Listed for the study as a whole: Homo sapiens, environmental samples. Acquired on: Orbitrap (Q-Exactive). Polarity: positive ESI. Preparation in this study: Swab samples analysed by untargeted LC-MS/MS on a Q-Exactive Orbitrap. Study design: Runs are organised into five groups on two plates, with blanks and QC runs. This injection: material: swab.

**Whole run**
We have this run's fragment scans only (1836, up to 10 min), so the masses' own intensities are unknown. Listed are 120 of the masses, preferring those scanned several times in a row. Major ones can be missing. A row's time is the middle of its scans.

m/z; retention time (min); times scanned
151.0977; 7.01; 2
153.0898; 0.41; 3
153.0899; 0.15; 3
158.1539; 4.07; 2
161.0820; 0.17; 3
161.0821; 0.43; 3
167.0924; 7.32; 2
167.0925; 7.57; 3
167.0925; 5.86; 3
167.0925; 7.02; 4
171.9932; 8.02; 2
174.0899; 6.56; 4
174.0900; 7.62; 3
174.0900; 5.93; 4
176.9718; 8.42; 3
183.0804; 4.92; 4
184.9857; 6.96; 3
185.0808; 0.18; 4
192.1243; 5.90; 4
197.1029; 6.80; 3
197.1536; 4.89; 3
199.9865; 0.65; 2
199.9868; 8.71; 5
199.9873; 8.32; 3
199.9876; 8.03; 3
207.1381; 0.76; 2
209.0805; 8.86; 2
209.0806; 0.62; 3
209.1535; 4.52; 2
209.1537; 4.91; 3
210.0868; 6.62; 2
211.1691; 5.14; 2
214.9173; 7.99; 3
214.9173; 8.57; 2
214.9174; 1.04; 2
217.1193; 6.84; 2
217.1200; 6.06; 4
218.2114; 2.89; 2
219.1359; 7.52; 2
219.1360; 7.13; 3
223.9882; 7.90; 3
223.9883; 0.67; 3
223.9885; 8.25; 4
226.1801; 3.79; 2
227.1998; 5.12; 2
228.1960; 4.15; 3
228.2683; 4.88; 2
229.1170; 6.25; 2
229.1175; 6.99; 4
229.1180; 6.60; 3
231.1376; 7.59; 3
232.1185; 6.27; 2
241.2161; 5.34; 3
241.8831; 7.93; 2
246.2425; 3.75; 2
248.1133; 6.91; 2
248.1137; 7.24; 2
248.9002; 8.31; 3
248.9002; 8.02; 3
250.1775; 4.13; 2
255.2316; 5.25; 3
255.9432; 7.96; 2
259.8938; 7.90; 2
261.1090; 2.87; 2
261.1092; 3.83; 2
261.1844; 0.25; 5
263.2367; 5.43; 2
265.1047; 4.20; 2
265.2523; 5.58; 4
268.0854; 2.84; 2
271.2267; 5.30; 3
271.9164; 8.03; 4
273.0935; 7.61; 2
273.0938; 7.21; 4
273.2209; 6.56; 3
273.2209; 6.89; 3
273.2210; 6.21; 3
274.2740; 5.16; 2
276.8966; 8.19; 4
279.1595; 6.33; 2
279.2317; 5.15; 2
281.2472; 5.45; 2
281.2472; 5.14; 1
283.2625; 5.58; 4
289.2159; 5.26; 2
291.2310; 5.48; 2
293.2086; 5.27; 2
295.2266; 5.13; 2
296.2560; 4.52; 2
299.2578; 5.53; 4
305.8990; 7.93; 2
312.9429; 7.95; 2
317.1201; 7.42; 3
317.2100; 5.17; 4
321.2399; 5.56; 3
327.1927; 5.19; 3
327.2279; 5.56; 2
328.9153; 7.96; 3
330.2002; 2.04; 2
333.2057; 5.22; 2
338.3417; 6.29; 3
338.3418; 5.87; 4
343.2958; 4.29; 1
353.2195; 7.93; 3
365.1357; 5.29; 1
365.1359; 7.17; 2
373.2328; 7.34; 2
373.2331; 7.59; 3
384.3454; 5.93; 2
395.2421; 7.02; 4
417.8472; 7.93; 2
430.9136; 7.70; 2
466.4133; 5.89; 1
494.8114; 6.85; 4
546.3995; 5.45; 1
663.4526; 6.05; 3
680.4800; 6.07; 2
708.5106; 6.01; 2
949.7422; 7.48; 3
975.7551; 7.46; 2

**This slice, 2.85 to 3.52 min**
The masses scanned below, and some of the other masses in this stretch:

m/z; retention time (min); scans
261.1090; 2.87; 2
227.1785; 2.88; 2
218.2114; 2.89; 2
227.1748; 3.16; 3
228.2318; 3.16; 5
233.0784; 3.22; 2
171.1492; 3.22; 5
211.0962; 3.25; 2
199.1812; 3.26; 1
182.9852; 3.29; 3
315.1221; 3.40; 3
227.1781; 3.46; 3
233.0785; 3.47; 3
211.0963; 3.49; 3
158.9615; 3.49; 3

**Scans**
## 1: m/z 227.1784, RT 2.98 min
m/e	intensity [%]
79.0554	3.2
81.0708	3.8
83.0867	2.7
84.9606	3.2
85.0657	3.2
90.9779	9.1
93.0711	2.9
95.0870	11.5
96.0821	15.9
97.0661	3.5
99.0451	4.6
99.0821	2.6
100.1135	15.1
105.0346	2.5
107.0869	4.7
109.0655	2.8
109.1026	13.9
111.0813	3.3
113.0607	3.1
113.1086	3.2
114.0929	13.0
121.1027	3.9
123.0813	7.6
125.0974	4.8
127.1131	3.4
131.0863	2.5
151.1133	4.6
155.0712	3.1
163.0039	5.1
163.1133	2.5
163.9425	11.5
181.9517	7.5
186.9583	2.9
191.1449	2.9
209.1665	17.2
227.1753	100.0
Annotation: The ion at 114.0929 would be the monomer if this is a proton-bound dimer. Fragments with one fitting formula: 131.0863 C10H11+, 81.0708 C6H9+.

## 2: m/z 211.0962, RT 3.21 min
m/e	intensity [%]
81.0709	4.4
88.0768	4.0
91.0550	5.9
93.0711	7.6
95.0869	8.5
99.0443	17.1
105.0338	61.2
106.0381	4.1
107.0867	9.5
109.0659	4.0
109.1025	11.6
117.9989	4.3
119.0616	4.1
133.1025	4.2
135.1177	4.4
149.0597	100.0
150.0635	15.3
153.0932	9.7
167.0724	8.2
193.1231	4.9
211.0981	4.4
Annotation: Tentatively 2-(2-Hydroxyethoxy)ethyl benzoate, O=C(OCCOCCO)c1ccccc1 or a related isomer (C11H14O4, [M+H]+). (p = 0.52). Class: Benzene and substituted derivatives.
Peak formulas, by exact mass: m/z 81.0709 C6H9+ loss of C5H6O4; m/z 91.0550 C7H7+ loss of C4H8O4; m/z 93.0711 C7H9+ loss of C4H6O4; m/z 99.0443 C5H7O2+ loss of C6H8O2; m/z 105.0338 C7H5O+ loss of C4H10O3; m/z 107.0867 C8H11+ loss of C3H4O4; m/z 109.0659 C7H9O+ loss of C4H6O3; m/z 109.1025 C8H13+ loss of C3H2O4; m/z 133.1025 C10H13+ loss of CH2O4; m/z 149.0597 C9H9O2+ loss of C2H6O2; m/z 211.0981 C11H15O4+ precursor
Ranked candidates for C11H14O4 [M+H]+: 2-(2-Hydroxyethoxy)ethyl benzoate, O=C(OCCOCCO)c1ccccc1: 42%; none of these: 58%

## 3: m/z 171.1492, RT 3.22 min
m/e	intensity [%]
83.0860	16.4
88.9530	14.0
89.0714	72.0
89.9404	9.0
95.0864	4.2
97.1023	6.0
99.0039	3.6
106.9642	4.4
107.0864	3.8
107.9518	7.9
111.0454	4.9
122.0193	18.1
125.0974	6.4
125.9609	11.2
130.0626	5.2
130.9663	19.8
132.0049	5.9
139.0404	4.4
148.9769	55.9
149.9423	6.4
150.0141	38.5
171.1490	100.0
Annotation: The ion is C9H19N2O+. This scan alone may not settle the call.

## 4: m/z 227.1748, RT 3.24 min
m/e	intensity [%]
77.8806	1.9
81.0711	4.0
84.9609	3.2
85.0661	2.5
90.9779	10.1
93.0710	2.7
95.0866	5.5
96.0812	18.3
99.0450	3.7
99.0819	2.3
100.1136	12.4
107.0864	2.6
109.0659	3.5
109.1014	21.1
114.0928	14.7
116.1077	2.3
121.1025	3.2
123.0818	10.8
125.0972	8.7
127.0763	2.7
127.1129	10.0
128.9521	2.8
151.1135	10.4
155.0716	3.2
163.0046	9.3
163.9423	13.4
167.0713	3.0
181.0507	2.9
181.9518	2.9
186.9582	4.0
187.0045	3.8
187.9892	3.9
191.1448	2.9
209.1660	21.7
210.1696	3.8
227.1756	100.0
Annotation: Best ion formula, uncertain: C12H23N2O2+.

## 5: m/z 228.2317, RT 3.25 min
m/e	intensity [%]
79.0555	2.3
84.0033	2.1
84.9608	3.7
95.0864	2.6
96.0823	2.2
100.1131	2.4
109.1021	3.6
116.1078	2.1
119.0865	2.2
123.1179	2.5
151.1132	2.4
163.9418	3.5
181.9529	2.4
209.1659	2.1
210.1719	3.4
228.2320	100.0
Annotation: The ion is C14H30NO+. This scan alone may not settle the call.

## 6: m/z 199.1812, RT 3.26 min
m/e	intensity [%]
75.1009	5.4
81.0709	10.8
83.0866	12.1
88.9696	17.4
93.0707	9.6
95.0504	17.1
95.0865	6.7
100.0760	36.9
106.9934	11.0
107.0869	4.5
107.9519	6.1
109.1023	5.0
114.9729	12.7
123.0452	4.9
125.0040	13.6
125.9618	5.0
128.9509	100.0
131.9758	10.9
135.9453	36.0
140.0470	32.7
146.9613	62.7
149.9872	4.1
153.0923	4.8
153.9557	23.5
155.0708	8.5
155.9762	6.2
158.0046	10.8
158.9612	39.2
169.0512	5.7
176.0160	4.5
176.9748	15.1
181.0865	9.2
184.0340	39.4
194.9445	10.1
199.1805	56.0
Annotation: Best ion formula, uncertain: C11H23N2O+. This spectrum alone may not be enough to confirm it. Much of the strong signal is not assigned to this ion.

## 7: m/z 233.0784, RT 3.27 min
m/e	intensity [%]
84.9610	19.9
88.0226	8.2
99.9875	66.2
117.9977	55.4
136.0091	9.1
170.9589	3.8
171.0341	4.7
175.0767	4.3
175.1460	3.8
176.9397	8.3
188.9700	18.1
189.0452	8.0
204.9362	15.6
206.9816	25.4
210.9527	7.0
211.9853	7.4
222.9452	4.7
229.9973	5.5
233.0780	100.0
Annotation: The ion is C11H14NaO4+. This ion alone may not settle the call. Much of the strong signal is not assigned to this ion.

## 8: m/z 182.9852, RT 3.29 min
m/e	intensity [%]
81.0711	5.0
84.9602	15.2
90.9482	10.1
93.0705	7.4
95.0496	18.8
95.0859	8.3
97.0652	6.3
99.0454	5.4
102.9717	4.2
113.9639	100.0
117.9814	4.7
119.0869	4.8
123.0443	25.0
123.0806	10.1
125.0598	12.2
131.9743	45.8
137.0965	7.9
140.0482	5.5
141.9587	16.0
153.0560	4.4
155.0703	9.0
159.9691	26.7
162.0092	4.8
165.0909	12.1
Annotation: Reads as iron adduct ion (FeC5H7N2O2+). (p = 0.78)

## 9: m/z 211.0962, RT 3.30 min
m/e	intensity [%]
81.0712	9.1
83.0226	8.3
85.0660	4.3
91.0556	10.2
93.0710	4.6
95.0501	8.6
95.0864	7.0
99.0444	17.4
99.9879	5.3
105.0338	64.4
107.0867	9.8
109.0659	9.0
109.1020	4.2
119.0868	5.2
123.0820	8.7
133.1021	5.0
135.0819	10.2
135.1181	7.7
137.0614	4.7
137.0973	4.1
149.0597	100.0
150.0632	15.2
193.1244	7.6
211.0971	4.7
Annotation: Tentatively 2-(2-Hydroxyethoxy)ethyl benzoate, O=C(OCCOCCO)c1ccccc1 (C11H14O4, [M+H]+). This scan alone may not settle the call. (p = 0.70).
Peak formulas, by exact mass: m/z 85.0660 C5H9O+ loss of C6H6O3; m/z 93.0710 C7H9+ loss of C4H6O4; m/z 95.0501 C6H7O+ loss of C5H8O3; m/z 95.0864 C7H11+ loss of C4H4O4; m/z 99.0444 C5H7O2+ loss of C6H8O2; m/z 105.0338 C7H5O+ loss of C4H10O3; m/z 107.0867 C8H11+ loss of C3H4O4; m/z 109.0659 C7H9O+ loss of C4H6O3; m/z 109.1020 C8H13+ loss of C3H2O4; m/z 119.0868 C9H11+ loss of C2H4O4; m/z 133.1021 C10H13+ loss of CH2O4; m/z 137.0973 C9H13O+ loss of C2H2O3; m/z 149.0597 C9H9O2+ loss of C2H6O2; m/z 211.0971 C11H15O4+ precursor
Ranked candidates for C11H14O4 [M+H]+: 2-(2-Hydroxyethoxy)ethyl benzoate, O=C(OCCOCCO)c1ccccc1: 70%; none of these: 30%

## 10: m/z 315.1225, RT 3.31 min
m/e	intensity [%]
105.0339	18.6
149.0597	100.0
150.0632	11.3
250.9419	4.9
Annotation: [M+H]+ of C18H18O5; probably Diethylene glycol dibenzoate, O=C(OCCOCCOC(=O)c1ccccc1)c1ccccc1 or a near isomer. (p = 0.89).
Peak formulas, by exact mass: m/z 105.0339 C7H5O+; m/z 149.0597 C9H9O2+ loss of C9H10O3
Ranked candidates for C18H18O5 [M+H]+: Diethylene glycol dibenzoate, O=C(OCCOCCOC(=O)c1ccccc1)c1ccccc1: 42%; none of these: 58%

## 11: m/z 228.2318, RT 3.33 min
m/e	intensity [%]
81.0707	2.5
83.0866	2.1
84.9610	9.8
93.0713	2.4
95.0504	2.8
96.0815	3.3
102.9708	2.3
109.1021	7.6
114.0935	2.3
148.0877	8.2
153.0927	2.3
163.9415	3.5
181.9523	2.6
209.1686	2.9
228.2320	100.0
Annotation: The ion is C14H30NO+. This scan alone may not settle the call.

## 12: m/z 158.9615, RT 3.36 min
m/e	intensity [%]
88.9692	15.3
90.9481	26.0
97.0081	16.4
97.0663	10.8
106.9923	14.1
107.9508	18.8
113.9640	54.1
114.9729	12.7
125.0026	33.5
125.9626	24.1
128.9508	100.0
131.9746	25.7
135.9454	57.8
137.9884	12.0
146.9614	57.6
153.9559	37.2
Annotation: Reads as salt cluster ion. (p = 0.80)

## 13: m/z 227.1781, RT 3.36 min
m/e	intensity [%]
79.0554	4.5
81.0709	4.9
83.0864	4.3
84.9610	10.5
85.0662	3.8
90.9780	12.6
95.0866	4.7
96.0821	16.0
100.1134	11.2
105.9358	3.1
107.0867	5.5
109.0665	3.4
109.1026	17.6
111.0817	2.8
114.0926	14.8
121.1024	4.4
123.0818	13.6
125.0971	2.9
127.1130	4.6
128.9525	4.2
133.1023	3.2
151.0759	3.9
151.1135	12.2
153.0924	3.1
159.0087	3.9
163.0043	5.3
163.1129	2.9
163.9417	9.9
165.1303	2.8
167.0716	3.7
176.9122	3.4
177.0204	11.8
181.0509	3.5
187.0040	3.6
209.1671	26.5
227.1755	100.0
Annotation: The ion at 114.0926 would be the monomer if this is a proton-bound dimer. Fragments with one fitting formula: 133.1023 C10H13+, 125.0971 C8H13O+, 83.0864 C6H11+.

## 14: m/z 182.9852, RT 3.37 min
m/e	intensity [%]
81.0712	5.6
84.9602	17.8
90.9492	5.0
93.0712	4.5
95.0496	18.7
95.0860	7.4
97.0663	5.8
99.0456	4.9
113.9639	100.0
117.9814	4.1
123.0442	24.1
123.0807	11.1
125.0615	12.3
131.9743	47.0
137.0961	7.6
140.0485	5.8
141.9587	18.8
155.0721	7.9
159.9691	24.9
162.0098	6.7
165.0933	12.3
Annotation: Reads as iron adduct ion (FeC5H7N2O2+). (p = 0.78)

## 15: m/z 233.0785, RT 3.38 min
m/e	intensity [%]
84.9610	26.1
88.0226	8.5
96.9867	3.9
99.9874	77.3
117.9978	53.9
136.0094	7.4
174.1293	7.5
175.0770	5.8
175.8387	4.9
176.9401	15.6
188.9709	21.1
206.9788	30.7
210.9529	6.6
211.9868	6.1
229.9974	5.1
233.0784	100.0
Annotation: The ion is C11H14NaO4+. This ion alone may not settle the call. Much of the strong signal is not assigned to this ion.

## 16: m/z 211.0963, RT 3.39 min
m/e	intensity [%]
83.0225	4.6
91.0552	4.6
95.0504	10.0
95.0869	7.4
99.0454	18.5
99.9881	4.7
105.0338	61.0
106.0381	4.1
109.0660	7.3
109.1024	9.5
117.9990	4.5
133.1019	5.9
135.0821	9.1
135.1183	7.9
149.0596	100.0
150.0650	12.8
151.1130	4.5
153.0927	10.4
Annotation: Tentatively 2-(2-Hydroxyethoxy)ethyl benzoate, O=C(OCCOCCO)c1ccccc1 or a related isomer (C11H14O4, [M+H]+). (p = 0.52).
Peak formulas, by exact mass: m/z 91.0552 C7H7+ loss of C4H8O4; m/z 95.0504 C6H7O+ loss of C5H8O3; m/z 105.0338 C7H5O+ loss of C4H10O3; m/z 109.0660 C7H9O+ loss of C4H6O3; m/z 109.1024 C8H13+ loss of C3H2O4; m/z 133.1019 C10H13+ loss of CH2O4; m/z 149.0596 C9H9O2+ loss of C2H6O2
Ranked candidates for C11H14O4 [M+H]+: 2-(2-Hydroxyethoxy)ethyl benzoate, O=C(OCCOCCO)c1ccccc1: 42%; none of these: 58%

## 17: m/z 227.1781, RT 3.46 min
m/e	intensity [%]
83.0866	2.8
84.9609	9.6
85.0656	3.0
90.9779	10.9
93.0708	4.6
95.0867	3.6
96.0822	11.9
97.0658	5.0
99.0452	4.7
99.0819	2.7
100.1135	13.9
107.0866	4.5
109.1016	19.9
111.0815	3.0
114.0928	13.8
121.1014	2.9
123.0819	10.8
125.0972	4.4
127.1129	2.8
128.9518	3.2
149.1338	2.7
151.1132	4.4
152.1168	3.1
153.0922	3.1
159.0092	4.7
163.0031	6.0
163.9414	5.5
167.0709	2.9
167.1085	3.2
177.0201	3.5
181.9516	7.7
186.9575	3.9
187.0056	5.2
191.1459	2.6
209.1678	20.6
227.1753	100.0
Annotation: Best ion formula, uncertain: C12H23N2O2+.

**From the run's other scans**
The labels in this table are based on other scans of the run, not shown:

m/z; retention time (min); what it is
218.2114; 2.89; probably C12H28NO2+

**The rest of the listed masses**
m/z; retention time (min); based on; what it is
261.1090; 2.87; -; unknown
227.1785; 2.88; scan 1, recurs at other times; unknown (perhaps background, or a peak's tail)
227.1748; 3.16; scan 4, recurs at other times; tentatively C12H23N2O2+ (perhaps background, or a peak's tail)
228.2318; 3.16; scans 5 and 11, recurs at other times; probably C14H30NO+ (perhaps background, or a peak's tail)
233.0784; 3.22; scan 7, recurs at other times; probably C11H14NaO4+ (the spectrum may be mixed) (perhaps background, or a peak's tail)
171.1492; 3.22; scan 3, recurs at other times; probably C9H19N2O+ (perhaps background, or a peak's tail)
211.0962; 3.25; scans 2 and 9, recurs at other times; tentatively 2-(2-Hydroxyethoxy)ethyl benzoate or an isomer, C11H14O4 [M+H]+, usually a lab contaminant (perhaps background, or a peak's tail)
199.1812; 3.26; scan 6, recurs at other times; tentatively C11H23N2O+ (the spectrum may be mixed) (perhaps background, or a peak's tail)
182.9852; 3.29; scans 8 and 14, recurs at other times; probably an iron adduct ion (perhaps background, or a peak's tail)
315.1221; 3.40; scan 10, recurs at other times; likely Diethylene glycol dibenzoate or an isomer, C18H18O5 [M+H]+, usually a lab contaminant (perhaps background, or a peak's tail)
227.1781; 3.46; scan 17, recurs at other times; tentatively C12H23N2O2+ (perhaps background, or a peak's tail)
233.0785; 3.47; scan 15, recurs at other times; probably C11H14NaO4+ (the spectrum may be mixed) (perhaps background, or a peak's tail)
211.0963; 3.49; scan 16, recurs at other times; tentatively 2-(2-Hydroxyethoxy)ethyl benzoate or an isomer, C11H14O4 [M+H]+, usually a lab contaminant (perhaps background, or a peak's tail)
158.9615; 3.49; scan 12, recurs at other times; probably a salt cluster ion (perhaps background, or a peak's tail)